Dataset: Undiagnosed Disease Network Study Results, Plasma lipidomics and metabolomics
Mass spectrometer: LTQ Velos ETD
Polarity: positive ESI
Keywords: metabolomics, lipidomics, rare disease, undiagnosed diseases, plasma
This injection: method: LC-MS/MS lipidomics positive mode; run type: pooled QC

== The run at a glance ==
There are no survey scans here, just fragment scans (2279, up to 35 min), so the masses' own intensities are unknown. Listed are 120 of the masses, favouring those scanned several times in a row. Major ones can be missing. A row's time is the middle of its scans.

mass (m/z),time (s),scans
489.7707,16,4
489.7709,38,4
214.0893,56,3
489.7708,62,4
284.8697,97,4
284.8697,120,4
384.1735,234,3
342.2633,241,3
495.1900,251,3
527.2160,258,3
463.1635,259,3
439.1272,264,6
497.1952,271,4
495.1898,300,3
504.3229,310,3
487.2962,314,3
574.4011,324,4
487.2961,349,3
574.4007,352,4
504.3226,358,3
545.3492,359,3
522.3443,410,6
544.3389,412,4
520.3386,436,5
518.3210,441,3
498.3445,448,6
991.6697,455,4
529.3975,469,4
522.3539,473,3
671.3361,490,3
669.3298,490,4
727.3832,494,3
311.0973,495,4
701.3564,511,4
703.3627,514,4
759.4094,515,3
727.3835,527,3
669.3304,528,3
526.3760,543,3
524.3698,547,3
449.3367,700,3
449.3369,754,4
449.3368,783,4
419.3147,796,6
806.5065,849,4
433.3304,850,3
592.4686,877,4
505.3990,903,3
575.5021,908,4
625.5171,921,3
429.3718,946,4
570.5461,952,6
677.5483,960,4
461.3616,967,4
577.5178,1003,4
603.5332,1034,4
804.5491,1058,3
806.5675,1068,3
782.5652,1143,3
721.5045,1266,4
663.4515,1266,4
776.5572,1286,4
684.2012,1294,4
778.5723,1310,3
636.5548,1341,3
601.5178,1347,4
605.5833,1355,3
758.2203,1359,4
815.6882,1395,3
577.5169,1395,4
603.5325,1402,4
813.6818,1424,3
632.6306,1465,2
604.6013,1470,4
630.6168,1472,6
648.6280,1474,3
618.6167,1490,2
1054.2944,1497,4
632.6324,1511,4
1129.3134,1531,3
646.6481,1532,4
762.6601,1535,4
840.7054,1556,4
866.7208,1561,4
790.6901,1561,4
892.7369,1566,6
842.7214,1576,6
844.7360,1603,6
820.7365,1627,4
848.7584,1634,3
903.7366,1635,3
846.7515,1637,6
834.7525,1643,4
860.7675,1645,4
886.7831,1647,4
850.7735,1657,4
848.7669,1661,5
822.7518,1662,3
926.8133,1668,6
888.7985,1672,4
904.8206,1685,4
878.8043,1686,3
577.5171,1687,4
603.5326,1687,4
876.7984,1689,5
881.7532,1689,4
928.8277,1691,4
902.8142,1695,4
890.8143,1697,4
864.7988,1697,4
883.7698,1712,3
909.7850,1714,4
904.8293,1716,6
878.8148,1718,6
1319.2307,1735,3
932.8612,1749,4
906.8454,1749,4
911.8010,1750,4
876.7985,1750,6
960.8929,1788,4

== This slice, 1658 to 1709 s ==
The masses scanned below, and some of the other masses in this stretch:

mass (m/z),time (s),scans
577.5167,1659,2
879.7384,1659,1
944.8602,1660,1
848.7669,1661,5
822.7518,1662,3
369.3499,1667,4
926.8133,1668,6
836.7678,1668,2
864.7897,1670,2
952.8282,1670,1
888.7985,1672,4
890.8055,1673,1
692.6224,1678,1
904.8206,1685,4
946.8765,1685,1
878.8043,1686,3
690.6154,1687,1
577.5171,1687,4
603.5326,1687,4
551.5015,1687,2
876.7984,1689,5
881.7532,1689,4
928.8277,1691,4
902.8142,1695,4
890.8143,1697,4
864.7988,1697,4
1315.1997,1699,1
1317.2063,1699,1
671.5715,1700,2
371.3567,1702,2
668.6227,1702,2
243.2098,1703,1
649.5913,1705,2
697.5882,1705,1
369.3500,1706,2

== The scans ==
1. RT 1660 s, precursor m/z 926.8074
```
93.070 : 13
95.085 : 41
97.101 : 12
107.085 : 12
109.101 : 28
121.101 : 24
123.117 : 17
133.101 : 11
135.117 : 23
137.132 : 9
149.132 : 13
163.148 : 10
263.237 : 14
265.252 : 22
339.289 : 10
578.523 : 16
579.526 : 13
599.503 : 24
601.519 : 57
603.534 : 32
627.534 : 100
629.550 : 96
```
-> Ion formula probably C59H106NO6+.

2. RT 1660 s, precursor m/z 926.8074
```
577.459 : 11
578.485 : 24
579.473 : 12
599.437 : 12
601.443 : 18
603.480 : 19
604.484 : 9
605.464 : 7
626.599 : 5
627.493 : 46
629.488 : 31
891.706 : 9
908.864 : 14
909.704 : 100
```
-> Ion formula C59H106NO6+; adduct and structure open. The selected precursor is its M+2 isotope peak.

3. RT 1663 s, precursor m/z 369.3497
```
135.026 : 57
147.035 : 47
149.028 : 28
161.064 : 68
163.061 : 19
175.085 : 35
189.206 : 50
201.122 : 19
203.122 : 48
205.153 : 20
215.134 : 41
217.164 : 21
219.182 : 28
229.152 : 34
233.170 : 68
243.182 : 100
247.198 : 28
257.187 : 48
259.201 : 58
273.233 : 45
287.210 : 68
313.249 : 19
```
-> Ion formula C27H45+; adduct and structure open. A better scan would help confirm this. Some main peaks are unassigned, so the spectrum may be mixed.

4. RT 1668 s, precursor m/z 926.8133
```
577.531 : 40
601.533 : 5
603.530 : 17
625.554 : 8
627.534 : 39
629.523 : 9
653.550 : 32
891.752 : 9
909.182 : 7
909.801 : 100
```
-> triacylglycerol; TG 56:5; C59H104O6; [M+NH4]+. Sum composition; the individual chains are not resolved.
Peak assignments: 653.550 C43H73O4+; 627.534 C41H71O4+; 625.554 C42H73O3+

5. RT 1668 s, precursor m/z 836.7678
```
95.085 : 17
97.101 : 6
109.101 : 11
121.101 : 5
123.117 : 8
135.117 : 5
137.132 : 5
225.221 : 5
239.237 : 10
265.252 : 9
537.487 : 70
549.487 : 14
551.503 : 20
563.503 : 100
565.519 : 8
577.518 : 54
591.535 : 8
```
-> [M+NH4]+ of TG 49:1, C52H98O6 (rule-based lipid annotation).
Peak assignments: 591.535 C38H71O4+; 577.518 C37H69O4+; 565.519 C36H69O4+; 563.503 C36H67O4+; 551.503 C35H67O4+; 549.487 C35H65O4+; 537.487 C34H65O4+; 265.252 C18H33O+; 239.237 C16H31O+; 225.221 C15H29O+; 137.132 C10H17+; 135.117 C10H15+; 123.117 C9H15+; 121.101 C9H13+; 109.101 C8H13+; 97.101 C7H13+; 95.085 C7H11+

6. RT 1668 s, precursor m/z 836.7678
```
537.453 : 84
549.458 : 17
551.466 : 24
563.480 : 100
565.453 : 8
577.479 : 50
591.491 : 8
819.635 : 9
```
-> Ion formula probably C52H102NO6+. Some main peaks are unassigned, so the spectrum may be mixed.

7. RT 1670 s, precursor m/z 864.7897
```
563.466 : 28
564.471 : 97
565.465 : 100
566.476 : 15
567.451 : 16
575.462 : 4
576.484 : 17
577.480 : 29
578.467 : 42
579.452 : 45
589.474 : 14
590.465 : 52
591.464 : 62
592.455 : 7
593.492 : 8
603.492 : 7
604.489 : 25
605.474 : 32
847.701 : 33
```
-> Ion formula probably C54H104NO6+. The selected precursor is its M+2 isotope peak.

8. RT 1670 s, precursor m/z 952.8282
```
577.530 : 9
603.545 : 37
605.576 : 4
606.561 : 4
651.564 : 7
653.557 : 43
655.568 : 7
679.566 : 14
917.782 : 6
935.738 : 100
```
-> Ion formula C61H110NO6+; adduct and structure open. Some main peaks are unassigned, so the spectrum may be mixed.

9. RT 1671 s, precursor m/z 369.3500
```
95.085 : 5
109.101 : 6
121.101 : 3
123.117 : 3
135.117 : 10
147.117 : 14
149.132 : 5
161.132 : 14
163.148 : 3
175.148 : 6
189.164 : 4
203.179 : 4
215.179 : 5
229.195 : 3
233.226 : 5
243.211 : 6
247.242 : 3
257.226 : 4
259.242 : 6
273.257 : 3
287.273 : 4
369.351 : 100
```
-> Ion formula C27H45+; adduct and structure open. Estimated probability 1.00. Class: Steroids and steroid derivatives.
Peak assignments: 369.351 C27H45+ precursor; 287.273 C21H35+ loss of C6H10; 273.257 C20H33+ loss of C7H12; 259.242 C19H31+; 257.226 C19H29+; 247.242 C18H31+; 243.211 C18H27+; 233.226 C17H29+; 229.195 C17H25+; 215.179 C16H23+; 203.179 C15H23+; 189.164 C14H21+; 175.148 C13H19+; 163.148 C12H19+; 161.132 C12H17+; 149.132 C11H17+; 147.117 C11H15+; 135.117 C10H15+; 123.117 C9H15+; 121.101 C9H13+; 109.101 C8H13+; 95.085 C7H11+

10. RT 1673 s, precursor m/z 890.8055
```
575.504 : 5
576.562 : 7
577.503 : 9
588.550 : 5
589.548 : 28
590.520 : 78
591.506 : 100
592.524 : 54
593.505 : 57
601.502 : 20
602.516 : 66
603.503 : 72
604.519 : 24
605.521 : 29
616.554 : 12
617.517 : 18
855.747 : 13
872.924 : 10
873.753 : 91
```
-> Ion formula C56H106NO6+; adduct and structure open. The selected precursor is its M+2 isotope peak.

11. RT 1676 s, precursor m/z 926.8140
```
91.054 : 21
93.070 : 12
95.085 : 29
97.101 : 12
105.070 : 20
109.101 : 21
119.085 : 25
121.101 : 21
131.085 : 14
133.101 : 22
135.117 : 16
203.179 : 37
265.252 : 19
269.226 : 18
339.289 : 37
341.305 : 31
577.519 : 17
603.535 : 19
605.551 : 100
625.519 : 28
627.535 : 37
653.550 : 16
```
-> [M+NH4]+ of TG 56:5, C59H104O6 (rule-based lipid annotation).
Peak assignments: 653.550 C43H73O4+; 627.535 C41H71O4+; 625.519 C41H69O4+; 605.551 C39H73O4+; 603.535 C39H71O4+; 577.519 C37H69O4+; 341.305 C21H41O3+; 339.289 C21H39O3+; 269.226 C20H29+; 265.252 C18H33O+; 203.179 C15H23+; 135.117 C10H15+; 133.101 C10H13+; 131.085 C10H11+; 121.101 C9H13+; 119.085 C9H11+; 109.101 C8H13+; 105.070 C8H9+; 97.101 C7H13+; 95.085 C7H11+; 93.070 C7H9+; 91.054 C7H7+

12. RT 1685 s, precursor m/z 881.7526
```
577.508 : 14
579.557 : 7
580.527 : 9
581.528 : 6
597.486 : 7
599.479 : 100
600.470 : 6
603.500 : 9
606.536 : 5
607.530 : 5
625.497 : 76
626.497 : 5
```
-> Ion formula probably C55H102NaO6+. A better scan would help confirm this. Some main peaks are unassigned, so the spectrum may be mixed.

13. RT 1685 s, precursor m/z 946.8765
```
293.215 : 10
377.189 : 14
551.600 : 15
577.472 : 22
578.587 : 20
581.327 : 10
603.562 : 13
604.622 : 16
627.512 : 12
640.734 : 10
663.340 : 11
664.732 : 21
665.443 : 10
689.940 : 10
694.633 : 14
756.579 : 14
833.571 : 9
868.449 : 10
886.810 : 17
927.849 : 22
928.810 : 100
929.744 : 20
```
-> Ion formula probably C60H116NO6+.

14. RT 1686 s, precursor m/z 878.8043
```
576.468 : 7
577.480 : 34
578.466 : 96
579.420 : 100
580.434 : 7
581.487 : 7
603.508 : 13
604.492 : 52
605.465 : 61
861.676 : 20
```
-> Ion formula probably C55H106NO6+. The selected precursor is its M+2 isotope peak.

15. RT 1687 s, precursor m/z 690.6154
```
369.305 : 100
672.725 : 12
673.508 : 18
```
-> Ion formula probably C47H80NO2+. A better scan would help confirm this.

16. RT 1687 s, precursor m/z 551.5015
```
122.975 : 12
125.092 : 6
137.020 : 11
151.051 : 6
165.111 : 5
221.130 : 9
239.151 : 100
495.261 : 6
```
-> Ion formula C35H67O4+; adduct and structure open. A better scan would help confirm this. Some main peaks are unassigned, so the spectrum may be mixed.

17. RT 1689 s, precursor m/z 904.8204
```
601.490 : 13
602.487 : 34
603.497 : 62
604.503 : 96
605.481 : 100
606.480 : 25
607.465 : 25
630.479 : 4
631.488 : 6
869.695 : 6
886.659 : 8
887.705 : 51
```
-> Ion formula probably C57H108NO6+. The selected precursor is its M+2 isotope peak.

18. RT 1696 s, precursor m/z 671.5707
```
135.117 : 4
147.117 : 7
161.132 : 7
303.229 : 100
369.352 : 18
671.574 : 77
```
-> A weak lead: CE 18:2, C45H76O2, [M+Na]+. Estimated probability 0.58.
Peak assignments: 671.574 C45H76NaO2+ precursor; 369.352 C27H45+; 303.229 C18H32NaO2+; 161.132 C12H17+; 147.117 C11H15+; 135.117 C10H15+

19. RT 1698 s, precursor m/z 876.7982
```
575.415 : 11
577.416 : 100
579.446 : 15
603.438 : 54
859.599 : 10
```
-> Ion formula C55H106NO6+; adduct and structure open. A better scan would help confirm this. Some main peaks are unassigned, so the spectrum may be mixed.

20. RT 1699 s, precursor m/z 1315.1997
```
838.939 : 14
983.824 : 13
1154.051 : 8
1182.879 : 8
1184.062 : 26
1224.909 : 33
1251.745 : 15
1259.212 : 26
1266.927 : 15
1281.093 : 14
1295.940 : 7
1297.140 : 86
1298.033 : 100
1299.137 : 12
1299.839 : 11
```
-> Ion formula probably C90H156NO4+. This ion alone may not settle the call. Some main peaks are unassigned, so the spectrum may be mixed.

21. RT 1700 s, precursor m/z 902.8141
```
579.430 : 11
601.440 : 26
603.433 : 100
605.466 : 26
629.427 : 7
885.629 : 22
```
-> Ion formula C57H108NO6+; adduct and structure open. A better scan would help confirm this. Some main peaks are unassigned, so the spectrum may be mixed.

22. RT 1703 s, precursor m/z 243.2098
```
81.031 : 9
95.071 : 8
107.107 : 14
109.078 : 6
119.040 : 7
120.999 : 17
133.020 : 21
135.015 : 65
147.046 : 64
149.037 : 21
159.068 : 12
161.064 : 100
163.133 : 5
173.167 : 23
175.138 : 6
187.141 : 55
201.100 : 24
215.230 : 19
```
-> Ion formula C18H27+; adduct and structure open. A better scan would help confirm this. Some main peaks are unassigned, so the spectrum may be mixed.

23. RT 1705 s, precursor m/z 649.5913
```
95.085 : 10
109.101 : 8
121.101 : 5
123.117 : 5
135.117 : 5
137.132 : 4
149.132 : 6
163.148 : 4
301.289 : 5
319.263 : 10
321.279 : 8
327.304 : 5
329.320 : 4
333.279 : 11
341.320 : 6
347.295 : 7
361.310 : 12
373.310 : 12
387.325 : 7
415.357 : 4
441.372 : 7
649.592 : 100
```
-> Comes out with scan 18, and together they fit one molecule, C45H76O2, as [M+Na]+ there and [M+H]+ here. A weak lead: CE 18:2, C45H76O2, [M+H]+. Estimated probability 0.51.
Peak assignments: 649.592 C45H77O2+ precursor; 441.372 C30H49O2+; 415.357 C28H47O2+; 387.325 C26H43O2+; 373.310 C25H41O2+; 361.310 C24H41O2+; 347.295 C23H39O2+; 341.320 C25H41+; 333.279 C22H37O2+; 329.320 C24H41+; 327.304 C24H39+; 321.279 C21H37O2+; 319.263 C21H35O2+; 301.289 C22H37+; 163.148 C12H19+; 149.132 C11H17+; 137.132 C10H17+; 135.117 C10H15+; 123.117 C9H15+; 121.101 C9H13+; 109.101 C8H13+; 95.085 C7H11+

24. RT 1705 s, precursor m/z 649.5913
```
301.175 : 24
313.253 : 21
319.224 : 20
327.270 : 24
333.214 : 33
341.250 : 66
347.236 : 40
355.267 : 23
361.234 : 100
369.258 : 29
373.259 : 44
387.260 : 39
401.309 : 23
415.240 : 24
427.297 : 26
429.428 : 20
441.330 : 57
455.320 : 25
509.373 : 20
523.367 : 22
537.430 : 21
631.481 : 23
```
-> Elutes with scan 18, and together they fit one molecule, C45H76O2, as [M+Na]+ there and [M+H]+ here. The ion is then C45H77O2+.

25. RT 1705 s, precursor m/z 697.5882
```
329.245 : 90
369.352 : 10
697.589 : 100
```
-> C47H78NaO2+; most likely C47H78O2 as [M+Na]+. No structure assigned. Estimated probability 0.95. Class: Steroids and steroid derivatives.
Peak assignments: 697.589 C47H78NaO2+ precursor; 369.352 C27H45+; 329.245 C20H34NaO2+

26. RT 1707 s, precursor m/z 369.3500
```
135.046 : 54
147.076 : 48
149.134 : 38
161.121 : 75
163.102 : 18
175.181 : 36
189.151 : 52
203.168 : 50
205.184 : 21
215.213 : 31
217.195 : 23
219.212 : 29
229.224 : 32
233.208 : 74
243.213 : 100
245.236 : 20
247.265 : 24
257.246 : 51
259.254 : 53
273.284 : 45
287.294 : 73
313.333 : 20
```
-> Ion formula probably C27H45+. A better scan would help confirm this. Some main peaks are unassigned, so the spectrum may be mixed.

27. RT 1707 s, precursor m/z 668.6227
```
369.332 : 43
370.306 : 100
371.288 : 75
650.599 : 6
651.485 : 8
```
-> Ion formula probably C45H80NO2+. The selected precursor is its M+2 isotope peak.

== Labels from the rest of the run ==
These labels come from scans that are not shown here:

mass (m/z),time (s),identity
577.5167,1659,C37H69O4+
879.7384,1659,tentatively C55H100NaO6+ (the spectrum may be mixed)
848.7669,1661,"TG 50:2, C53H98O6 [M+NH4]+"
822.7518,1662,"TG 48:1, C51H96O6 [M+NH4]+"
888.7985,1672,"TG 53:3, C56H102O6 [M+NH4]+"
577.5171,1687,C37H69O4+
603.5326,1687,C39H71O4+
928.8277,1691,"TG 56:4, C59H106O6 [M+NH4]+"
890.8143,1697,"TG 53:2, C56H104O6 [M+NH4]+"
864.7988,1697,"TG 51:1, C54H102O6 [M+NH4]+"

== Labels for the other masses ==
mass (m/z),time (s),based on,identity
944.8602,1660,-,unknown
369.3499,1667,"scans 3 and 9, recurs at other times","probably C27H45+ (the spectrum may be mixed) (perhaps background, or a peak's tail)"
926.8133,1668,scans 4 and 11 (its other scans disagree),"TG 56:5, C59H104O6 [M+NH4]+"
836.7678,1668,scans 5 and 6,"TG 49:1, C52H98O6 [M+NH4]+"
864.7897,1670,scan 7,perhaps an isotope peak of C54H104NO6+
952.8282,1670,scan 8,probably C61H110NO6+ (the spectrum may be mixed)
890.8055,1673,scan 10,perhaps an isotope peak of C56H106NO6+
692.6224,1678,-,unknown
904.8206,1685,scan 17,perhaps an isotope peak of C57H108NO6+
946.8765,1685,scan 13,tentatively C60H116NO6+
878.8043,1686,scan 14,perhaps an isotope peak of C55H106NO6+
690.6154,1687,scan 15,tentatively C47H80NO2+
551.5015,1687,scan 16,probably C35H67O4+ (the spectrum may be mixed)
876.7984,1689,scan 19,probably C55H106NO6+ (the spectrum may be mixed)
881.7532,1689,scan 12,tentatively C55H102NaO6+ (the spectrum may be mixed)
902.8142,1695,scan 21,probably C57H108NO6+ (the spectrum may be mixed)
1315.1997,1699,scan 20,tentatively C90H156NO4+ (the spectrum may be mixed)
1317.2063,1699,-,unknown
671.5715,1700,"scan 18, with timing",probably [M+Na]+ of the molecule that gives 649.5913 (tentatively CE 18:2)
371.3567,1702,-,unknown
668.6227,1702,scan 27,perhaps an isotope peak of C45H80NO2+
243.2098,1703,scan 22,probably C18H27+ (the spectrum may be mixed)
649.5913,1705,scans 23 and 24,"tentatively CE 18:2, C45H76O2 [M+H]+"
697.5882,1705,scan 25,probably C47H78O2 [M+Na]+
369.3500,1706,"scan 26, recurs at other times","tentatively C27H45+ (the spectrum may be mixed) (perhaps background, or a peak's tail)"

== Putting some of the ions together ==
- At 1705 s, 2 masses probably come from one molecule, tentatively CE 18:2 (C45H76O2): 649.5913 [M+H]+ and 671.5715 [M+Na]+.